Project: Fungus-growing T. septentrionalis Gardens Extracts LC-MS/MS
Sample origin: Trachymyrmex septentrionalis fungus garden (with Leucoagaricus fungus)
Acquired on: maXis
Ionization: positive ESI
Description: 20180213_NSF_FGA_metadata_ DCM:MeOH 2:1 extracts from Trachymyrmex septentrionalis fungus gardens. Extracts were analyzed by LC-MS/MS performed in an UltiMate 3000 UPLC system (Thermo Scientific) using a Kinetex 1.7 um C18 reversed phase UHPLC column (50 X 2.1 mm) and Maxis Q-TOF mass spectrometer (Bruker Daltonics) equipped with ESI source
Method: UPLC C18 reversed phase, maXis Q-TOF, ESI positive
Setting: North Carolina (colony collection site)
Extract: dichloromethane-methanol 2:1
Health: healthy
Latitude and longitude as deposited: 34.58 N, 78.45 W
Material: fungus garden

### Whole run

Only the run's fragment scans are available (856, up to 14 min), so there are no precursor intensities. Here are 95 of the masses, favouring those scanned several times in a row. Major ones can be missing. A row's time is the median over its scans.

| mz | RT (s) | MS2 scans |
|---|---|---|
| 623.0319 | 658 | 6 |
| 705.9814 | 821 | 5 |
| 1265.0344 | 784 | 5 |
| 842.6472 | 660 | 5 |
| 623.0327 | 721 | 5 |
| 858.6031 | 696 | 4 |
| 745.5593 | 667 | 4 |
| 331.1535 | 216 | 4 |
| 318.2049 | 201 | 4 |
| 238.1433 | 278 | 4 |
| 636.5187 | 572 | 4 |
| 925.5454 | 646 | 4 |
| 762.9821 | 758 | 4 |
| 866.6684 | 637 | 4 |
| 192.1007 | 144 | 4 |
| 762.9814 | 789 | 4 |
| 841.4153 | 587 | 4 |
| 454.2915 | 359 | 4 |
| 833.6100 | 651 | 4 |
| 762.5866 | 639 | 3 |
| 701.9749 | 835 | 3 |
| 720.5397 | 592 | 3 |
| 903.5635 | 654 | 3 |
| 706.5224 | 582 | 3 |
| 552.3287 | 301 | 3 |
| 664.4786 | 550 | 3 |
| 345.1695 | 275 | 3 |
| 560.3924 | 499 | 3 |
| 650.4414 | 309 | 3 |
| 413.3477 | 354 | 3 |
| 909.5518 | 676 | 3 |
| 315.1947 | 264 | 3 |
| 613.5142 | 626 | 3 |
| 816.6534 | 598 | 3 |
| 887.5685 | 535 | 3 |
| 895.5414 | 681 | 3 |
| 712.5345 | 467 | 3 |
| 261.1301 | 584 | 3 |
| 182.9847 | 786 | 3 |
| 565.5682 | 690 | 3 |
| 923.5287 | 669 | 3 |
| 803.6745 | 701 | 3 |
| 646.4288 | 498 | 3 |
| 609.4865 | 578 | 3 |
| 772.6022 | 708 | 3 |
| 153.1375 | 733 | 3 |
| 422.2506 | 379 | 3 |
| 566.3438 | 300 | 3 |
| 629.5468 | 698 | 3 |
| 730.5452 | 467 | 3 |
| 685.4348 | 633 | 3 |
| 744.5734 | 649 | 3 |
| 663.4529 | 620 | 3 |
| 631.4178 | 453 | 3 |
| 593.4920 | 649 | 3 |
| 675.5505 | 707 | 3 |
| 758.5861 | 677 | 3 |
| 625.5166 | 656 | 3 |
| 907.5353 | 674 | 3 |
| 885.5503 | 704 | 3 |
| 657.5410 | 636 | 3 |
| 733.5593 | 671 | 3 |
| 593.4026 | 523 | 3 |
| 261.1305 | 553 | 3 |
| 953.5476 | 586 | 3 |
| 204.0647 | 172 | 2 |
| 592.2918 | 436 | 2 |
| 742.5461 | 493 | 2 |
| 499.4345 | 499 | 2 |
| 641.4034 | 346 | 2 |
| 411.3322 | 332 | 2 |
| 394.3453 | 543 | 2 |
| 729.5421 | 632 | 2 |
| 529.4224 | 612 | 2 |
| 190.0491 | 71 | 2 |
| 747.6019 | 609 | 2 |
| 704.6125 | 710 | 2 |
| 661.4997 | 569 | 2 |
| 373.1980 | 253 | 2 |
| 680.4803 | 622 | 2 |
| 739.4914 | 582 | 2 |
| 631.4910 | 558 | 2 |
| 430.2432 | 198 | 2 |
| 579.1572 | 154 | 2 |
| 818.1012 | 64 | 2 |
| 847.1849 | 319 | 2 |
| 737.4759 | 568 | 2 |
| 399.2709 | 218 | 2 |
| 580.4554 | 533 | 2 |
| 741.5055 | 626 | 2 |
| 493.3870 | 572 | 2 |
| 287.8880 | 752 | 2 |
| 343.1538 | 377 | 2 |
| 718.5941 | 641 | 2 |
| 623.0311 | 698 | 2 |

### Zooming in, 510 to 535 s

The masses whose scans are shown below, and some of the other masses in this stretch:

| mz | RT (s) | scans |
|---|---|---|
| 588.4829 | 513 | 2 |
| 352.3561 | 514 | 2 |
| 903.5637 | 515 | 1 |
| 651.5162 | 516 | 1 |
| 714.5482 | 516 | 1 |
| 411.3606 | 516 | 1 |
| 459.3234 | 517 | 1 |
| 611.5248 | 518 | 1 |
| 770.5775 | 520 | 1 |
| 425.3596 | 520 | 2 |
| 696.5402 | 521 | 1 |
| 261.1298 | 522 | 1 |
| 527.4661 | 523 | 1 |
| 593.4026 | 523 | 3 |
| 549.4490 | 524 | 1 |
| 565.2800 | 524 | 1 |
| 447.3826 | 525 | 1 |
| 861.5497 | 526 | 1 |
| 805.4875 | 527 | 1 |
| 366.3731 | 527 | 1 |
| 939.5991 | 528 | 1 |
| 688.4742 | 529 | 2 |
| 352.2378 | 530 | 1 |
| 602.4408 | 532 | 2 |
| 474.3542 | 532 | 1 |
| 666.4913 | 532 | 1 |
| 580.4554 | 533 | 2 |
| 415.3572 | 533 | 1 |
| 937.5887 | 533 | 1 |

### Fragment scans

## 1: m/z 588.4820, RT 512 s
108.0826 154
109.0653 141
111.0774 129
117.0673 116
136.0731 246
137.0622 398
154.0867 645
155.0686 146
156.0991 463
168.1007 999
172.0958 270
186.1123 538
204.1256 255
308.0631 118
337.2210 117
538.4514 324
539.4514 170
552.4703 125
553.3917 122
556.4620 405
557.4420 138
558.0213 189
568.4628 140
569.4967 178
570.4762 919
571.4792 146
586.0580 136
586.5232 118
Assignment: Ion C33H66NO7+, likely [M+H]+ of C33H65NO7; structure open.
Peak assignments:
  m/z 109.0653 C7H9O+
  m/z 154.0867 C8H12NO2+
  m/z 168.1007 C9H14NO2+
  m/z 172.0958 C8H14NO3+
  m/z 186.1123 C9H16NO3+
  m/z 337.2210 C16H33O7+
  m/z 538.4514 C32H60NO5+
  m/z 556.4620 C32H62NO6+ (CH4O lost)
  m/z 557.4420 C32H61O7+ (CH5N lost)
  m/z 570.4762 C33H64NO6+ (H2O lost)

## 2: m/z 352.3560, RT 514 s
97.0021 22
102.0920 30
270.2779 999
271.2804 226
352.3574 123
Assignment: Ion C23H46NO+, likely [M+H]+ of C23H45NO; structure open.
Chance of each structure for C23H45NO [M+H]+:
  N-cyclohexylheptadecanamide, CCCCCCCCCCCCCCCCC(=O)NC1CCCCC1, p=0.25
  CCCCCCCCCCCCCCCC(=O)N(C)C1CCCCC1 (in silico), p=0.04
  not listed, p=0.71
Peak assignments:
  m/z 270.2779 C17H36NO+ (C6H10 lost)
  m/z 352.3574 C23H46NO+ precursor

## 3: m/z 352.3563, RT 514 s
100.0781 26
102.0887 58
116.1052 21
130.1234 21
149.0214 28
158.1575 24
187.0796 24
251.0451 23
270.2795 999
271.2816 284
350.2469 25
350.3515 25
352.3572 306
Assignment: [M+H]+ of C23H45NO; a weak lead is N-cyclohexylheptadecanamide, CCCCCCCCCCCCCCCCC(=O)NC1CCCCC1 or something close to it. A better scan would help confirm this.
Chance of each structure for C23H45NO [M+H]+:
  N-cyclohexylheptadecanamide, CCCCCCCCCCCCCCCCC(=O)NC1CCCCC1, p=0.31
  CCCCCCCCCCCCCCCC(=O)N(C)C1CCCCC1 (in silico), p=0.04
  not listed, p=0.65
Peak assignments:
  m/z 270.2795 C17H36NO+ (C6H10 lost)

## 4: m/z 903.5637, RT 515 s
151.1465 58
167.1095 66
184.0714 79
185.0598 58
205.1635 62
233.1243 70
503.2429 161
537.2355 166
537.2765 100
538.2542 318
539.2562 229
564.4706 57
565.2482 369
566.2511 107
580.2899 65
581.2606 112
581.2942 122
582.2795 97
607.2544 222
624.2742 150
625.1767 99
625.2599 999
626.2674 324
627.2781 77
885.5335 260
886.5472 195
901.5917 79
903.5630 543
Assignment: Ion formula probably C55H75N4O7+. Class: Tetrapyrroles and derivatives.
Chance of each structure for C55H74N4O7 [M+H]+:
  C=Cc1c(C)c2cc3nc(c4c5nc(cc6[nH]c(cc1[nH]2)c(C)c6CC)C(C)=C5C(=O)OC4(O)C(=O)OC)C(CCC(=O)OCC=C(C)CCCC(C)CCCC(C)CCCC(C)C)C3C, p=0.13
  not listed, p=0.87
Peak assignments:
  m/z 184.0714 C7H10N3O3+
  m/z 185.0598 C12H9O2+
  m/z 233.1243 C8H17N4O4+
  m/z 538.2542 C29H36N3O7+
  m/z 565.2482 C33H33N4O5+
  m/z 581.2606 C35H37N2O6+
  m/z 607.2544 C35H35N4O6+
  m/z 624.2742 C36H38N3O7+
  m/z 627.2781 C35H39N4O7+
  m/z 885.5335 C55H71N3O7+•
  m/z 903.5630 C55H75N4O7+ precursor

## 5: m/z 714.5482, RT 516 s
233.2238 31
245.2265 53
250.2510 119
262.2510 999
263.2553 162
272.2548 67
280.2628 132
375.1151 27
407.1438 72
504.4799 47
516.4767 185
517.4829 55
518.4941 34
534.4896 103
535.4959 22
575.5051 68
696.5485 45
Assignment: Ion formula probably C40H76NO9+. A better scan would help confirm this.

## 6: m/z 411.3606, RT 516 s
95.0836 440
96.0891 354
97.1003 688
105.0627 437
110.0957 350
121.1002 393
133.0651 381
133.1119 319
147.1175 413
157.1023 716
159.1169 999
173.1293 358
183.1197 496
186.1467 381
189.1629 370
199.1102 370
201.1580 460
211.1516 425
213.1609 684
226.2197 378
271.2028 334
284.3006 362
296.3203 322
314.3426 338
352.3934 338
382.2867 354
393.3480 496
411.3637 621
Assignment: Ion formula probably C29H47O+. Some main peaks are unassigned, so the spectrum may be mixed.

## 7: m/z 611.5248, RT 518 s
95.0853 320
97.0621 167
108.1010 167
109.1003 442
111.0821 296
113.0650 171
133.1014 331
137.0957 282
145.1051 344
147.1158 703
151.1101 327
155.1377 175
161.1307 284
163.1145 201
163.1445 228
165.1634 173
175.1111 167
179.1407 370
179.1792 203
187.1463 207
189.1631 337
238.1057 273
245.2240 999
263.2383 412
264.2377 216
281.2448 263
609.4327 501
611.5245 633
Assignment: Low-mass fragments fit 133.1014 C10H13+, 95.0853 C7H11+. Formula: undetermined. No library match.

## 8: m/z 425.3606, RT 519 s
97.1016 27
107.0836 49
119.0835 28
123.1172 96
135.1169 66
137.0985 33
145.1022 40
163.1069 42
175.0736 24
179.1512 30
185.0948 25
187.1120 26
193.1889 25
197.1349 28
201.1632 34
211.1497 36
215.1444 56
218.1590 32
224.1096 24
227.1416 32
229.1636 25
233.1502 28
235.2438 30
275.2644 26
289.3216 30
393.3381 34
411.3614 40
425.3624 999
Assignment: Candidate ion formulas, none certain: C26H49O4+, score 0.53. The first would be C26H48O4 as [M+H]+. If C26H49O4+: peaks explained: 393.3381 C25H45O3+, 235.2438 C17H31+, 215.1444 C15H19O+, 211.1497 C16H19+, 201.1632 C15H21+, 187.1120 C13H15O+, 145.1022 C11H13+, 135.1169 C10H15+, 123.1172 C9H15+, 97.1016 C7H13+. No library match.

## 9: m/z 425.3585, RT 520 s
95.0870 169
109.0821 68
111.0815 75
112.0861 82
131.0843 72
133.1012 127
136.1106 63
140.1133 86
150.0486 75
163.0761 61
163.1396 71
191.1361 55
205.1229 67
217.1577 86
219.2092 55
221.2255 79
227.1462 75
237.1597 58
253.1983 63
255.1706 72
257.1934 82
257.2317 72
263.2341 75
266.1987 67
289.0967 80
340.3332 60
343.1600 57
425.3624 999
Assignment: Low-mass fragments fit 133.1012 C10H13+, 111.0815 C7H11O+. Formula: undetermined. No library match.

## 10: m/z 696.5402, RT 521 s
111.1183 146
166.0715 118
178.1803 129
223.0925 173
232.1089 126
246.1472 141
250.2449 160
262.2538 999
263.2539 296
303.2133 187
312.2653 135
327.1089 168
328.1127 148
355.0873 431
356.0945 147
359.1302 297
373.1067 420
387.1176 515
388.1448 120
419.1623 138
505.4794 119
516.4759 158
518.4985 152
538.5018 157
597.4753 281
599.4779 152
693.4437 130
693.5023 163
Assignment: Ion formula probably C40H74NO8+.

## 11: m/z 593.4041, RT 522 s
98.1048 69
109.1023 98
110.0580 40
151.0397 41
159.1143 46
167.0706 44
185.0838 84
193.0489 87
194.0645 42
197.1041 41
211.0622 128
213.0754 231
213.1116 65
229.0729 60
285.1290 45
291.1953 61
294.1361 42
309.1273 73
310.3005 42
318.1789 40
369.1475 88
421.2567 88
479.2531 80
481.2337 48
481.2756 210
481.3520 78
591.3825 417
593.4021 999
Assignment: Ion formula C32H58NaO8+; adduct and structure open. A better scan would help confirm this.

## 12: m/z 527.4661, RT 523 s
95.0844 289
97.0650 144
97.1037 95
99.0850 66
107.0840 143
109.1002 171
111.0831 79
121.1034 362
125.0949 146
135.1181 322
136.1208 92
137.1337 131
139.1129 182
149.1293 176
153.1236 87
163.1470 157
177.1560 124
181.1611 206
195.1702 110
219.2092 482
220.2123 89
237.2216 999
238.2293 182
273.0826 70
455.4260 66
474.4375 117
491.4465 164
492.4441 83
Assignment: [M+H]+ of C32H62O5; a weak lead is 16-(16-hydroxyhexadecanoyloxy)hexadecanoic acid, O=C(O)CCCCCCCCCCCCCCCOC(=O)CCCCCCCCCCCCCCCO or something close to it.
Chance of each structure for C32H62O5 [M+H]+:
  16-(16-hydroxyhexadecanoyloxy)hexadecanoic acid, O=C(O)CCCCCCCCCCCCCCCOC(=O)CCCCCCCCCCCCCCCO, p=0.44
  not listed, p=0.56
Peak assignments:
  m/z 95.0844 C7H11+
  m/z 97.0650 C6H9O+
  m/z 109.1002 C8H13+
  m/z 135.1181 C10H15+
  m/z 137.1337 C10H17+
  m/z 139.1129 C9H15O+
  m/z 163.1470 C12H19+
  m/z 219.2092 C16H27+
  m/z 237.2216 C16H29O+
  m/z 455.4260 C32H55O+
  m/z 491.4465 C32H59O3+ (2 H2O lost)

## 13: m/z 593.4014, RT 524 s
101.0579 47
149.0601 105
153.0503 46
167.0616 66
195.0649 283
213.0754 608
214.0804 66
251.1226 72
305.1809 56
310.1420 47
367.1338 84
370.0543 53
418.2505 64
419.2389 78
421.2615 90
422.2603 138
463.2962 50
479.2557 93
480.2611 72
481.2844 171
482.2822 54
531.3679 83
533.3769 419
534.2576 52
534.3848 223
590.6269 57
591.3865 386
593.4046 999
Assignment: Ion formula probably C32H58NaO8+. A better scan would help confirm this.

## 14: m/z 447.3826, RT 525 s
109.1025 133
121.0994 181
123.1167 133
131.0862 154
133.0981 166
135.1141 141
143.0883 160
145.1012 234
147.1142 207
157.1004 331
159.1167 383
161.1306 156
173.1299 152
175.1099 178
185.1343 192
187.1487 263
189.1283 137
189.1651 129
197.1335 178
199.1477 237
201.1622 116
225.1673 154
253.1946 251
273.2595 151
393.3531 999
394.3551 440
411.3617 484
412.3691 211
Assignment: Ion formula probably C29H51O3+. Class: Steroids and steroid derivatives.
Chance of each structure for C29H50O3 [M+H]+:
  3,7,16-Trihydroxystigmast-5-ene, CCC(CCC(C)C1C(O)CC2C3C(O)C=C4CC(O)CCC4(C)C3CCC21C)C(C)C, p=0.13
  CC1CCC2(C)C(C1)CC(O)C1C2CC(O)C2(C)C(C(C)CCC(=O)C(C)(C)C)CCC12, p=0.07
  not listed, p=0.80
Peak assignments:
  m/z 109.1025 C8H13+
  m/z 123.1167 C9H15+
  m/z 131.0862 C10H11+
  m/z 145.1012 C11H13+
  m/z 157.1004 C12H13+
  m/z 159.1167 C12H15+
  m/z 187.1487 C14H19+
  m/z 189.1283 C13H17O+
  m/z 189.1651 C14H21+
  m/z 197.1335 C15H17+
  m/z 199.1477 C15H19+
  m/z 273.2595 C20H33+
  m/z 393.3531 C29H45+ (3 H2O lost)
  m/z 411.3617 C29H47O+ (2 H2O lost)
  m/z 412.3691 C29H48O+•

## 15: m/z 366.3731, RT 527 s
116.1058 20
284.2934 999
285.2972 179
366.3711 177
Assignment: Likely N-cyclohexyloctadecanamide, CCCCCCCCCCCCCCCCCC(=O)NC1CCCCC1 or a close isomer (C24H47NO, [M+H]+). Class: Fatty Acyls.
Peak assignments:
  m/z 284.2934 C18H38NO+ (C6H10 lost)
  m/z 366.3711 C24H48NO+ precursor

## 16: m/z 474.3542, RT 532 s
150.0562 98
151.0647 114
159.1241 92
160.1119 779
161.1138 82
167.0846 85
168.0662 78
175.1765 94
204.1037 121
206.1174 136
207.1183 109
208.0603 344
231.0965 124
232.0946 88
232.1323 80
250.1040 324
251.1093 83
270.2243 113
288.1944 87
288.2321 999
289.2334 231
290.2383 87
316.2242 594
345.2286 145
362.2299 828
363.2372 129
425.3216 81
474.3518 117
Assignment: Ion formula probably C29H48NO4+. A better scan would help confirm this.
Peak assignments:
  m/z 150.0562 C8H8NO2+
  m/z 160.1119 C11H14N+
  m/z 167.0846 C13H11+
  m/z 168.0662 C8H10NO3+
  m/z 204.1037 C12H14NO2+
  m/z 206.1174 C12H16NO2+
  m/z 207.1183 C16H15+
  m/z 208.0603 C10H10NO4+
  m/z 232.1323 C14H18NO2+
  m/z 288.1944 C18H26NO2+
  m/z 288.2321 C19H30NO+
  m/z 345.2286 C21H31NO3+•

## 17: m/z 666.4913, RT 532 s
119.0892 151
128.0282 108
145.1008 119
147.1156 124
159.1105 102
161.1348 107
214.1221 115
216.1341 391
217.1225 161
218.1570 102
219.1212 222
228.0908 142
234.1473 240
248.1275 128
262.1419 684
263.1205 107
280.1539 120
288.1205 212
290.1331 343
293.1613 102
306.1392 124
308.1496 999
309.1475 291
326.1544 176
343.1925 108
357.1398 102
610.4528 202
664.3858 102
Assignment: Candidate ion formulas, none certain: C36H69NNaO8+, score 0.11. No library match.

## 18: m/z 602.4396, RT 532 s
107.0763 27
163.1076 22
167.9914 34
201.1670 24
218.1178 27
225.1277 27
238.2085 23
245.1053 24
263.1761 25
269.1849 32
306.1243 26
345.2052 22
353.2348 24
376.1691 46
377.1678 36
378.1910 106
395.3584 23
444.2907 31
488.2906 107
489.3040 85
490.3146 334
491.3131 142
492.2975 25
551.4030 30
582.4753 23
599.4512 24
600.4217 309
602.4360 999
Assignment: Ion formula probably C34H61NNaO6+. A better scan would help confirm this.

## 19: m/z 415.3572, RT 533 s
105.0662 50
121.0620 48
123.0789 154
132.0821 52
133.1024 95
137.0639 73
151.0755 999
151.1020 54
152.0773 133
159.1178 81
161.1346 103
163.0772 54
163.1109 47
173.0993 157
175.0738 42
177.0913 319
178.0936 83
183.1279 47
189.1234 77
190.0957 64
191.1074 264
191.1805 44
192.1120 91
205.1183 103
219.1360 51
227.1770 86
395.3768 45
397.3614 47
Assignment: Ion formula probably C28H47O2+.
Chance of each structure for C28H46O2 [M+H]+:
  dehydro-gamma-tocopherol, Cc1c(O)cc2c(c1C)OC(C)(CCCC(C)CCCC(C)CCCC(C)C)C=C2, p=0.13
  CC(C)=CCCC(C)CCCC(C)CCCC1(C)CCc2cc(O)c(C)c(C)c2O1, p=0.08
  CC(=CCCC1(C)CCc2cc(O)c(C)c(C)c2O1)CCCC(C)CCCC(C)C, p=0.07
  CC(=CCCC(C)CCCC1(C)CCc2c(C)c(O)cc(C)c2O1)CCCC(C)C, p=0.06
  CC(=CCCC(C)CCCC1(C)CCc2cc(O)c(C)c(C)c2O1)CCCC(C)C, p=0.06
  not listed, p=0.60
Peak assignments:
  m/z 133.1024 C10H13+
  m/z 151.0755 C9H11O2+
  m/z 159.1178 C12H15+
  m/z 163.1109 C11H15O+
  m/z 177.0913 C11H13O2+
  m/z 191.1074 C12H15O2+
  m/z 191.1805 C14H23+

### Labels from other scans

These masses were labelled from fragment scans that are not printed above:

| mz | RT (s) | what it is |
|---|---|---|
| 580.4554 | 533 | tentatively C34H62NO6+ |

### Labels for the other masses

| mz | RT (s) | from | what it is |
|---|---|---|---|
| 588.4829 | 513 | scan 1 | probably C33H65NO7 [M+H]+ |
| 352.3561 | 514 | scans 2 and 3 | tentatively N-cyclohexylheptadecanamide or an isomer, C23H45NO [M+H]+ |
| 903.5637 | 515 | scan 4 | tentatively C55H75N4O7+ |
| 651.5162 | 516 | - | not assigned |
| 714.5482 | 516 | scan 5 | tentatively C40H76NO9+ |
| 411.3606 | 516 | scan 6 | tentatively C29H47O+ (the spectrum may be mixed) |
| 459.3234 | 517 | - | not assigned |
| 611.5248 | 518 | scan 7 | not assigned |
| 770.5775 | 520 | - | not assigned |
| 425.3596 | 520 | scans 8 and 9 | not assigned |
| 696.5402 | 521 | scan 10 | tentatively C40H74NO8+ |
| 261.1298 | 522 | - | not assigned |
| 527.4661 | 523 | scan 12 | tentatively 16-(16-hydroxyhexadecanoyloxy)hexadecanoic acid or an isomer, C32H62O5 [M+H]+ |
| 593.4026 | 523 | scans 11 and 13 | probably C32H58NaO8+ |
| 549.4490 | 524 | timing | probably [M+Na]+ of the molecule that gives 527.4661 (C32H62O5) |
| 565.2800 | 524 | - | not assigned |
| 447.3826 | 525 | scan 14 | tentatively C29H51O3+ |
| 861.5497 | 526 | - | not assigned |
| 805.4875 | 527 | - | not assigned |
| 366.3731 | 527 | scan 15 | likely N-cyclohexyloctadecanamide or an isomer, C24H47NO [M+H]+, usually a lab contaminant |
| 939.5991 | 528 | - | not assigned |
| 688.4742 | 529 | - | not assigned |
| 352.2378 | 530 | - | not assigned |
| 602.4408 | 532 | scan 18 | tentatively C34H61NNaO6+ |
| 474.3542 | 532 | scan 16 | tentatively C29H48NO4+ |
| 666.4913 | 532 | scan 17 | not assigned |
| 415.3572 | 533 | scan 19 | tentatively C28H47O2+ |
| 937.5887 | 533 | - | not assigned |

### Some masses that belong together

- At 523 s, 2 masses probably come from one molecule, tentatively 16-(16-hydroxyhexadecanoyloxy)hexadecanoic acid or an isomer (C32H62O5): 527.4661 [M+H]+ and 549.4490 [M+Na]+.